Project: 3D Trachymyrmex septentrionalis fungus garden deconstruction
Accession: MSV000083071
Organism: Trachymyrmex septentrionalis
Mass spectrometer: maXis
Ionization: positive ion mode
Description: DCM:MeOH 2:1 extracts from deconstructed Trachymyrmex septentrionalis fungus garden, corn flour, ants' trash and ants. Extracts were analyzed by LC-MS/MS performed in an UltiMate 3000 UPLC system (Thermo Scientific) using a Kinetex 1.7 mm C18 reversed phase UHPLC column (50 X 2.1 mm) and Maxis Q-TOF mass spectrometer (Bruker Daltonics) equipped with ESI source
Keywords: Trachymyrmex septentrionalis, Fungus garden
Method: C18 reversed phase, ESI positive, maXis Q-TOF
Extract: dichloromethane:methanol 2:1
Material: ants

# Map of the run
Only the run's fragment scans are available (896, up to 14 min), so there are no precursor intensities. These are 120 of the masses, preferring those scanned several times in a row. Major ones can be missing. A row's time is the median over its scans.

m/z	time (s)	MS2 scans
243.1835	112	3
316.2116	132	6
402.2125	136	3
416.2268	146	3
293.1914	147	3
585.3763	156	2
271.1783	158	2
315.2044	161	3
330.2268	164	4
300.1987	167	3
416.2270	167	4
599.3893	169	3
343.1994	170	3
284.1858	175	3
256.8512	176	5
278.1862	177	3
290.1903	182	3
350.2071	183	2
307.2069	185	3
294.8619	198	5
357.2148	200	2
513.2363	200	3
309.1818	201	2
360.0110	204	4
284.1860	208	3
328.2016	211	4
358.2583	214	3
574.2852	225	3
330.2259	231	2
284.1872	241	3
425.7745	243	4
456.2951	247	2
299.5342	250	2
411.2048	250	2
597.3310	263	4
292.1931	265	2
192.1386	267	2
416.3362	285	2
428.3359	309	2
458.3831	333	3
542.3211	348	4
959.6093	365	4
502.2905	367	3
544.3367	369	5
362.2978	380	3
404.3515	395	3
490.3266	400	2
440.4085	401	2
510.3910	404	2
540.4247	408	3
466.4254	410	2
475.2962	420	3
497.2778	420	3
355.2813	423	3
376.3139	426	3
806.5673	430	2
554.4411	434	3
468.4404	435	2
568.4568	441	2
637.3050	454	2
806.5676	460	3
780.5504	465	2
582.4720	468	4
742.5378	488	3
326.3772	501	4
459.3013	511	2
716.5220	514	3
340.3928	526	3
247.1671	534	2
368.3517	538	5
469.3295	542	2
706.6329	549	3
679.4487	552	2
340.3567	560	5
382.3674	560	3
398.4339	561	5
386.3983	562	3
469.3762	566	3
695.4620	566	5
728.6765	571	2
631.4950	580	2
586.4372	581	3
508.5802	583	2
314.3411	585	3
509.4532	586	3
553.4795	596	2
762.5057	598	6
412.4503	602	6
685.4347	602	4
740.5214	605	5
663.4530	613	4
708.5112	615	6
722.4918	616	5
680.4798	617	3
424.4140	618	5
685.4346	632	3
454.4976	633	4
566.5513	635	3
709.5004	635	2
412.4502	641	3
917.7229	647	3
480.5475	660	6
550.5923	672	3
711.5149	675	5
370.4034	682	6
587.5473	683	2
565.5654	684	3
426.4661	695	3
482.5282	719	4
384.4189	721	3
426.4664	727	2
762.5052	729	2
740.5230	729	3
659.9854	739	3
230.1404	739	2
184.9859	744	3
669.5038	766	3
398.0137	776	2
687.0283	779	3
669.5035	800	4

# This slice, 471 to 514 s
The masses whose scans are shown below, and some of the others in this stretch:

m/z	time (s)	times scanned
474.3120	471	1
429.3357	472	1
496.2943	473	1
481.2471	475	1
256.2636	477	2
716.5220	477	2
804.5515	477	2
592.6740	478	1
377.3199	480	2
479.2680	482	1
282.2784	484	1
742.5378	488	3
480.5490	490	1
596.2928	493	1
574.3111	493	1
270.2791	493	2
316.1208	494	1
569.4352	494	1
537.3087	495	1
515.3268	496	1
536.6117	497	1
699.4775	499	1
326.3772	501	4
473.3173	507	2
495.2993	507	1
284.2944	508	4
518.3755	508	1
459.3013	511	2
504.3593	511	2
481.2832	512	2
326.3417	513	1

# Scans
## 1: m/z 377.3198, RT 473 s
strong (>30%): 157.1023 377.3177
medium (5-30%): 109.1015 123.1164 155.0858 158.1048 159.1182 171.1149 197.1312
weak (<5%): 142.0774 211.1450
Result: Best ion formula, uncertain: C28H41+.
Fragment ions:
- 109.1015 C8H13+
- 123.1164 C9H15+
- 155.0858 C12H11+
- 157.1023 C12H13+
- 159.1182 C12H15+
- 377.3177 precursor

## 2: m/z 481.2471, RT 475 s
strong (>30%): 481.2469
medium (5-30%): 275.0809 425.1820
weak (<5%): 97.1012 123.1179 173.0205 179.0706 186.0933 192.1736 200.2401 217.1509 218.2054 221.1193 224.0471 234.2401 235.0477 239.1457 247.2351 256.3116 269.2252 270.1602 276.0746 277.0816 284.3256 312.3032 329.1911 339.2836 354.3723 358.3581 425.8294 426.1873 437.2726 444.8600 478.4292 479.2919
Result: By mass alone: 123.1179 C9H15+, 97.1012 C7H13+.

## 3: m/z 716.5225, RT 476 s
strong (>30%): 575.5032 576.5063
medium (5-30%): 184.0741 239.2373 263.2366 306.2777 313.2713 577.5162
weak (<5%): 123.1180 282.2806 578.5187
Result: Ion formula C39H75NO8P+; adduct and structure open. Likely class: Glycerophospholipids.
Fragment ions:
- 123.1180 C9H15+
- 184.0741 C5H15NO4P+
- 239.2373 C16H31O+
- 263.2366 C18H31O+
- 282.2806 C18H36NO+
- 575.5032 C37H67O4+ (C2H8NO4P lost)

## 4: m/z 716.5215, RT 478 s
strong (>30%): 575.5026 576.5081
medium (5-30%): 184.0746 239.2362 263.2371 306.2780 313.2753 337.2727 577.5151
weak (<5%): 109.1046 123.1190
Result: Ion formula C39H75NO8P+; adduct and structure open. Likely class: Glycerophospholipids.
Fragment ions:
- 184.0746 C5H15NO4P+
- 239.2362 C16H31O+
- 263.2371 C18H31O+
- 306.2780 C20H36NO+
- 313.2753 C19H37O3+
- 337.2727 C21H37O3+
- 575.5026 C37H67O4+ (C2H8NO4P lost)

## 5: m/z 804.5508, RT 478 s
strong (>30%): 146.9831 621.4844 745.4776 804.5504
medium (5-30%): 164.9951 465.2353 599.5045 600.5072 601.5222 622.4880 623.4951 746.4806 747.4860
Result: A weak lead: PC 36:4, C44H80NO8P, [M+Na]+.
Fragment ions:
- 146.9831 C2H5NaO4P+
- 745.4776 C41H71NaO8P+ (C3H9N lost)
- 804.5504 precursor

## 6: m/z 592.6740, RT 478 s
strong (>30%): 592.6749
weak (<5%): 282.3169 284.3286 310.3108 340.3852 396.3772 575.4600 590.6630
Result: Best ion formula, uncertain: C41H86N+. This scan alone may not settle the call.

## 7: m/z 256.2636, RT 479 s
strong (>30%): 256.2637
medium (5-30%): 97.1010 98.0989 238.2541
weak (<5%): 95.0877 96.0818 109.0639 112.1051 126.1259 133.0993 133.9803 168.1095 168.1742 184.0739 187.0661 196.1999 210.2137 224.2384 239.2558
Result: Likely formula C16H33NO ([M+H]+, ion C16H34NO+).

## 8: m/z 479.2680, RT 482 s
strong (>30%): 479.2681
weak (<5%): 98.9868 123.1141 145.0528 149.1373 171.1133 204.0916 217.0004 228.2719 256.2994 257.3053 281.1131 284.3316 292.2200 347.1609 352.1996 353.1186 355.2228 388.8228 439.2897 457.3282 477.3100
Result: Best ion formula, uncertain: C28H41NaO3P+. This ion alone may not settle the call.

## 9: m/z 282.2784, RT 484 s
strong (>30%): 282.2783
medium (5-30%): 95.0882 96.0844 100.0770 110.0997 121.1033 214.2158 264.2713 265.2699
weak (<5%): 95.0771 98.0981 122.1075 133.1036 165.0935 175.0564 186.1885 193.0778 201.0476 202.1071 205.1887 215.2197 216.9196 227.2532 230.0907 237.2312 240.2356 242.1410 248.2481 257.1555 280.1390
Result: Likely formula C18H35NO ([M+H]+, ion C18H36NO+).

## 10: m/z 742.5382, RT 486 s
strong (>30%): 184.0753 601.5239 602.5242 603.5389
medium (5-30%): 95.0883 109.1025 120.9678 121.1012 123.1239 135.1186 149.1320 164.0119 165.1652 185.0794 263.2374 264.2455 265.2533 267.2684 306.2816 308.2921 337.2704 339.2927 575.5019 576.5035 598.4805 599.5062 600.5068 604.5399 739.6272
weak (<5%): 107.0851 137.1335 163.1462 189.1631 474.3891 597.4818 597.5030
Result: Ion formula C41H77NO8P+; adduct and structure open.
Fragment ions:
- 107.0851 C8H11+
- 109.1025 C8H13+
- 120.9678 C2H2O4P+
- 121.1012 C9H13+
- 137.1335 C10H17+
- 149.1320 C11H17+
- 164.0119 C4H7NO4P+
- 165.1652 C12H21+
- 189.1631 C14H21+
- 263.2374 C18H31O+
- 265.2533 C18H33O+
- 267.2684 C18H35O+
- 306.2816 C20H36NO+
- 575.5019 C37H67O4+ (C4H10NO4P lost)
- 576.5035 C36H66NO4+ (C5H11O4P lost)
- 597.5030 C36H70O4P+ (C5H7NO4 lost)
- 599.5062 C39H67O4+
- 601.5239 C39H69O4+ (C2H8NO4P lost)
- 603.5389 C39H71O4+ (C2H6NO4P lost)

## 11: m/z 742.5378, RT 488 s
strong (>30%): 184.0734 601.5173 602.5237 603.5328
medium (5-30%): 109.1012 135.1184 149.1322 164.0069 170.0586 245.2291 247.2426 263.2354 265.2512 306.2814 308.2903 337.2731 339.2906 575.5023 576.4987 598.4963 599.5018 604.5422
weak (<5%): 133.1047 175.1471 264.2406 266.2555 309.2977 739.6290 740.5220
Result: Ion formula C41H77NO8P+; adduct and structure open.
Fragment ions:
- 109.1012 C8H13+
- 135.1184 C10H15+
- 149.1322 C11H17+
- 170.0586 C4H13NO4P+
- 184.0734 C5H15NO4P+
- 245.2291 C18H29+
- 247.2426 C18H31+
- 306.2814 C20H36NO+
- 337.2731 C21H37O3+
- 339.2906 C21H39O3+
- 575.5023 C37H67O4+ (C4H10NO4P lost)
- 576.4987 C36H66NO4+ (C5H11O4P lost)
- 598.4963 C35H69NO4P+ (C6H8O4 lost)
- 601.5173 C39H69O4+ (C2H8NO4P lost)

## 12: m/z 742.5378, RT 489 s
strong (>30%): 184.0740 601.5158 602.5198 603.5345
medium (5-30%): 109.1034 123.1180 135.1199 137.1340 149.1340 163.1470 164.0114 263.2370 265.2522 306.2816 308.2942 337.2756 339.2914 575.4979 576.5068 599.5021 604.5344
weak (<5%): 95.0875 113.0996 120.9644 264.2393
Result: Ion formula C41H77NO8P+; adduct and structure open.
Fragment ions:
- 123.1180 C9H15+
- 137.1340 C10H17+
- 149.1340 C11H17+
- 164.0114 C4H7NO4P+
- 184.0740 C5H15NO4P+
- 263.2370 C18H31O+
- 265.2522 C18H33O+
- 306.2816 C20H36NO+
- 308.2942 C20H38NO+
- 337.2756 C21H37O3+
- 339.2914 C21H39O3+
- 599.5021 C39H67O4+
- 603.5345 C39H71O4+ (C2H6NO4P lost)
- 604.5344 C38H70NO4+ (C3H7O4P lost)

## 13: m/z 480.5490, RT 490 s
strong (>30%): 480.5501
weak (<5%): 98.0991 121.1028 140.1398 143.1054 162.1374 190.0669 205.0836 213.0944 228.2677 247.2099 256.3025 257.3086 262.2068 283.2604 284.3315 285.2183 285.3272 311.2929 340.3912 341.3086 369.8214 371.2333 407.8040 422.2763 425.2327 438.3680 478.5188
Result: Best ion formula, uncertain: C33H70N+.

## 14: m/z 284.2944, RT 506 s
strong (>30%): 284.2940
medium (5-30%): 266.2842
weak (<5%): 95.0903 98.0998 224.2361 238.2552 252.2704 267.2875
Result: Likely formula C18H37NO ([M+H]+, ion C18H38NO+).
Fragment ions:
- 238.2552 C16H32N+ (C2H6O lost)
- 252.2704 C17H34N+ (CH4O lost)
- 266.2842 C18H36N+ (H2O lost)
- 284.2940 precursor
Ranked candidates for C18H37NO [M+H]+:
- N-octadecylidenehydroxylamine, CCCCCCCCCCCCCCCCCC=NO, p=0.32
- N-octadecan-2-ylidenehydroxylamine, CCCCCCCCCCCCCCCCC(C)=NO, p=0.13
- something else, p=0.55

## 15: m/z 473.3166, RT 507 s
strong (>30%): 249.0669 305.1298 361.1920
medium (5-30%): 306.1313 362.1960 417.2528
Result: Likely formula C29H45O3P ([M+H]+, ion C29H46O3P+).
Fragment ions:
- 249.0669 C13H14O3P+
- 305.1298 C17H22O3P+ (C12H24 lost)
- 361.1920 C21H30O3P+ (C8H16 lost)
Ranked candidates for C29H45O3P [M+H]+:
- CC(C)(C)c1ccc(OP(C)(=O)Oc2ccc(C(C)(C)C)cc2C(C)(C)C)c(C(C)(C)C)c1, p=0.25
- bis(2,4-ditert-butylphenyl) methyl phosphite, COP(Oc1ccc(C(C)(C)C)cc1C(C)(C)C)Oc1ccc(C(C)(C)C)cc1C(C)(C)C, p=0.14
- Cc1cc(C(C)(C)C)c(OP(O)Oc2ccc(C(C)(C)C)cc2C(C)(C)C)c(C(C)(C)C)c1, p=0.11
- something else, p=0.50

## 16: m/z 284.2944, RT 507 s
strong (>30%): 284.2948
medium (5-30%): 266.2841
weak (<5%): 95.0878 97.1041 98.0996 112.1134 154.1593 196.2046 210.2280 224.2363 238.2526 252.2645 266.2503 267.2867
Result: Likely formula C18H37NO ([M+H]+, ion C18H38NO+).
Fragment ions:
- 112.1134 C7H14N+ (C11H24O lost)
- 154.1593 C10H20N+ (C8H18O lost)
- 224.2363 C15H30N+ (C3H8O lost)
- 238.2526 C16H32N+ (C2H6O lost)
- 266.2841 C18H36N+ (H2O lost)
- 284.2948 precursor
Ranked candidates for C18H37NO [M+H]+:
- N-octadecylidenehydroxylamine, CCCCCCCCCCCCCCCCCC=NO, p=0.32
- N-octadecan-2-ylidenehydroxylamine, CCCCCCCCCCCCCCCCC(C)=NO, p=0.13
- something else, p=0.55

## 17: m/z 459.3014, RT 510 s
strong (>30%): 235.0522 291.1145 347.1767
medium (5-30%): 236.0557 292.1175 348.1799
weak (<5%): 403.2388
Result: Likely formula C28H43O3P ([M+H]+, ion C28H44O3P+).
Fragment ions:
- 235.0522 C12H12O3P+
- 291.1145 C16H20O3P+ (C12H24 lost)
- 347.1767 C20H28O3P+ (C8H16 lost)
- 403.2388 C24H36O3P+ (C4H8 lost)
Ranked candidates for C28H43O3P [M+H]+:
- bis(2,4-ditert-butylphenyl) hydrogen phosphite, CC(C)(C)c1ccc(OP(O)Oc2ccc(C(C)(C)C)cc2C(C)(C)C)c(C(C)(C)C)c1, p=0.49
- bis(3,5-ditert-butylphenyl) hydrogen phosphite, CC(C)(C)c1cc(OP(O)Oc2cc(C(C)(C)C)cc(C(C)(C)C)c2)cc(C(C)(C)C)c1, p=0.03
- bis(3,4-ditert-butylphenyl) hydrogen phosphite, CC(C)(C)c1ccc(OP(O)Oc2ccc(C(C)(C)C)c(C(C)(C)C)c2)cc1C(C)(C)C, p=0.03
- something else, p=0.45

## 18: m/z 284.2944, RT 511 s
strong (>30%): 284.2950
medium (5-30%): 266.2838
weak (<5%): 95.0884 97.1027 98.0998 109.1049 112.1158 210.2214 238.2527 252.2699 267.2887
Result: Likely formula C18H37NO ([M+H]+, ion C18H38NO+).
Fragment ions:
- 97.1027 C7H13+ (C11H25NO lost)
- 210.2214 C14H28N+ (C4H10O lost)
- 238.2527 C16H32N+ (C2H6O lost)
- 252.2699 C17H34N+ (CH4O lost)
- 266.2838 C18H36N+ (H2O lost)
- 284.2950 precursor
Ranked candidates for C18H37NO [M+H]+:
- N-octadecylidenehydroxylamine, CCCCCCCCCCCCCCCCCC=NO, p=0.32
- N-octadecan-2-ylidenehydroxylamine, CCCCCCCCCCCCCCCCC(C)=NO, p=0.13
- something else, p=0.55

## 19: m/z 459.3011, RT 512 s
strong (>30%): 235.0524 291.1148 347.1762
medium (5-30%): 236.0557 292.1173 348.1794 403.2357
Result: Likely formula C28H43O3P ([M+H]+, ion C28H44O3P+).
Fragment ions:
- 235.0524 C12H12O3P+
- 291.1148 C16H20O3P+ (C12H24 lost)
- 347.1762 C20H28O3P+ (C8H16 lost)
Ranked candidates for C28H43O3P [M+H]+:
- bis(2,4-ditert-butylphenyl) hydrogen phosphite, CC(C)(C)c1ccc(OP(O)Oc2ccc(C(C)(C)C)cc2C(C)(C)C)c(C(C)(C)C)c1, p=0.49
- bis(3,5-ditert-butylphenyl) hydrogen phosphite, CC(C)(C)c1cc(OP(O)Oc2cc(C(C)(C)C)cc(C(C)(C)C)c2)cc(C(C)(C)C)c1, p=0.03
- bis(3,4-ditert-butylphenyl) hydrogen phosphite, CC(C)(C)c1ccc(OP(O)Oc2ccc(C(C)(C)C)c(C(C)(C)C)c2)cc1C(C)(C)C, p=0.03
- something else, p=0.45

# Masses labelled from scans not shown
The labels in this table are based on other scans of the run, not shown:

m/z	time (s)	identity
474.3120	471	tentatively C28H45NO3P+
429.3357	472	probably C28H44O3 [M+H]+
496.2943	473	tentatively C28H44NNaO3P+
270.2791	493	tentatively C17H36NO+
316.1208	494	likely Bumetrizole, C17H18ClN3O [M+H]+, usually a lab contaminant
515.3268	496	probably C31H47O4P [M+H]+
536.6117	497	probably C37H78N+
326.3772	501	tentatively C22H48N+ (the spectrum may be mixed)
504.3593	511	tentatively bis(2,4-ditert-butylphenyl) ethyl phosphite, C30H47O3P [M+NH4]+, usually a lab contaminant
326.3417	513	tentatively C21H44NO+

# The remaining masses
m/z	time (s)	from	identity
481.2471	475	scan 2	unknown
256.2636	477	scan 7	probably C16H33NO [M+H]+
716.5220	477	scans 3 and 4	C39H75NO8P+
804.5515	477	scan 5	tentatively PC 36:4, C44H80NO8P [M+Na]+
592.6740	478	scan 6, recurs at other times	tentatively C41H86N+ (perhaps background, or a peak's tail)
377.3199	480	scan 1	tentatively C28H41+
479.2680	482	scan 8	tentatively C28H41NaO3P+
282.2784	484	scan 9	probably C18H35NO [M+H]+
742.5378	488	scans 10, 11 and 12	C41H77NO8P+
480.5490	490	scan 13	tentatively C33H70N+
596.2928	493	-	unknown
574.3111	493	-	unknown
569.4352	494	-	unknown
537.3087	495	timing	probably [M+Na]+ of the molecule that gives 515.3268 (C31H47O4P)
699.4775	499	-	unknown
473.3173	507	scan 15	probably C29H45O3P [M+H]+
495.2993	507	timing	probably [M+Na]+ of the molecule that gives 473.3173 (C29H45O3P)
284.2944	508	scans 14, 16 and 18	probably C18H37NO [M+H]+
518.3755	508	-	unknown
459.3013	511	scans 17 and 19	probably C28H43O3P [M+H]+
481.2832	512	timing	probably [M+Na]+ of the molecule that gives 459.3013 (C28H43O3P)

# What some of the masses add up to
- At 496 s, 2 masses probably come from one molecule, C31H47O4P: 515.3268 [M+H]+ and 537.3087 [M+Na]+.
- At 507 s, 2 masses probably come from one molecule, C29H45O3P: 473.3173 [M+H]+ and 495.2993 [M+Na]+.
- At 511 s, 2 masses probably come from one molecule, C28H43O3P: 459.3013 [M+H]+ and 481.2832 [M+Na]+.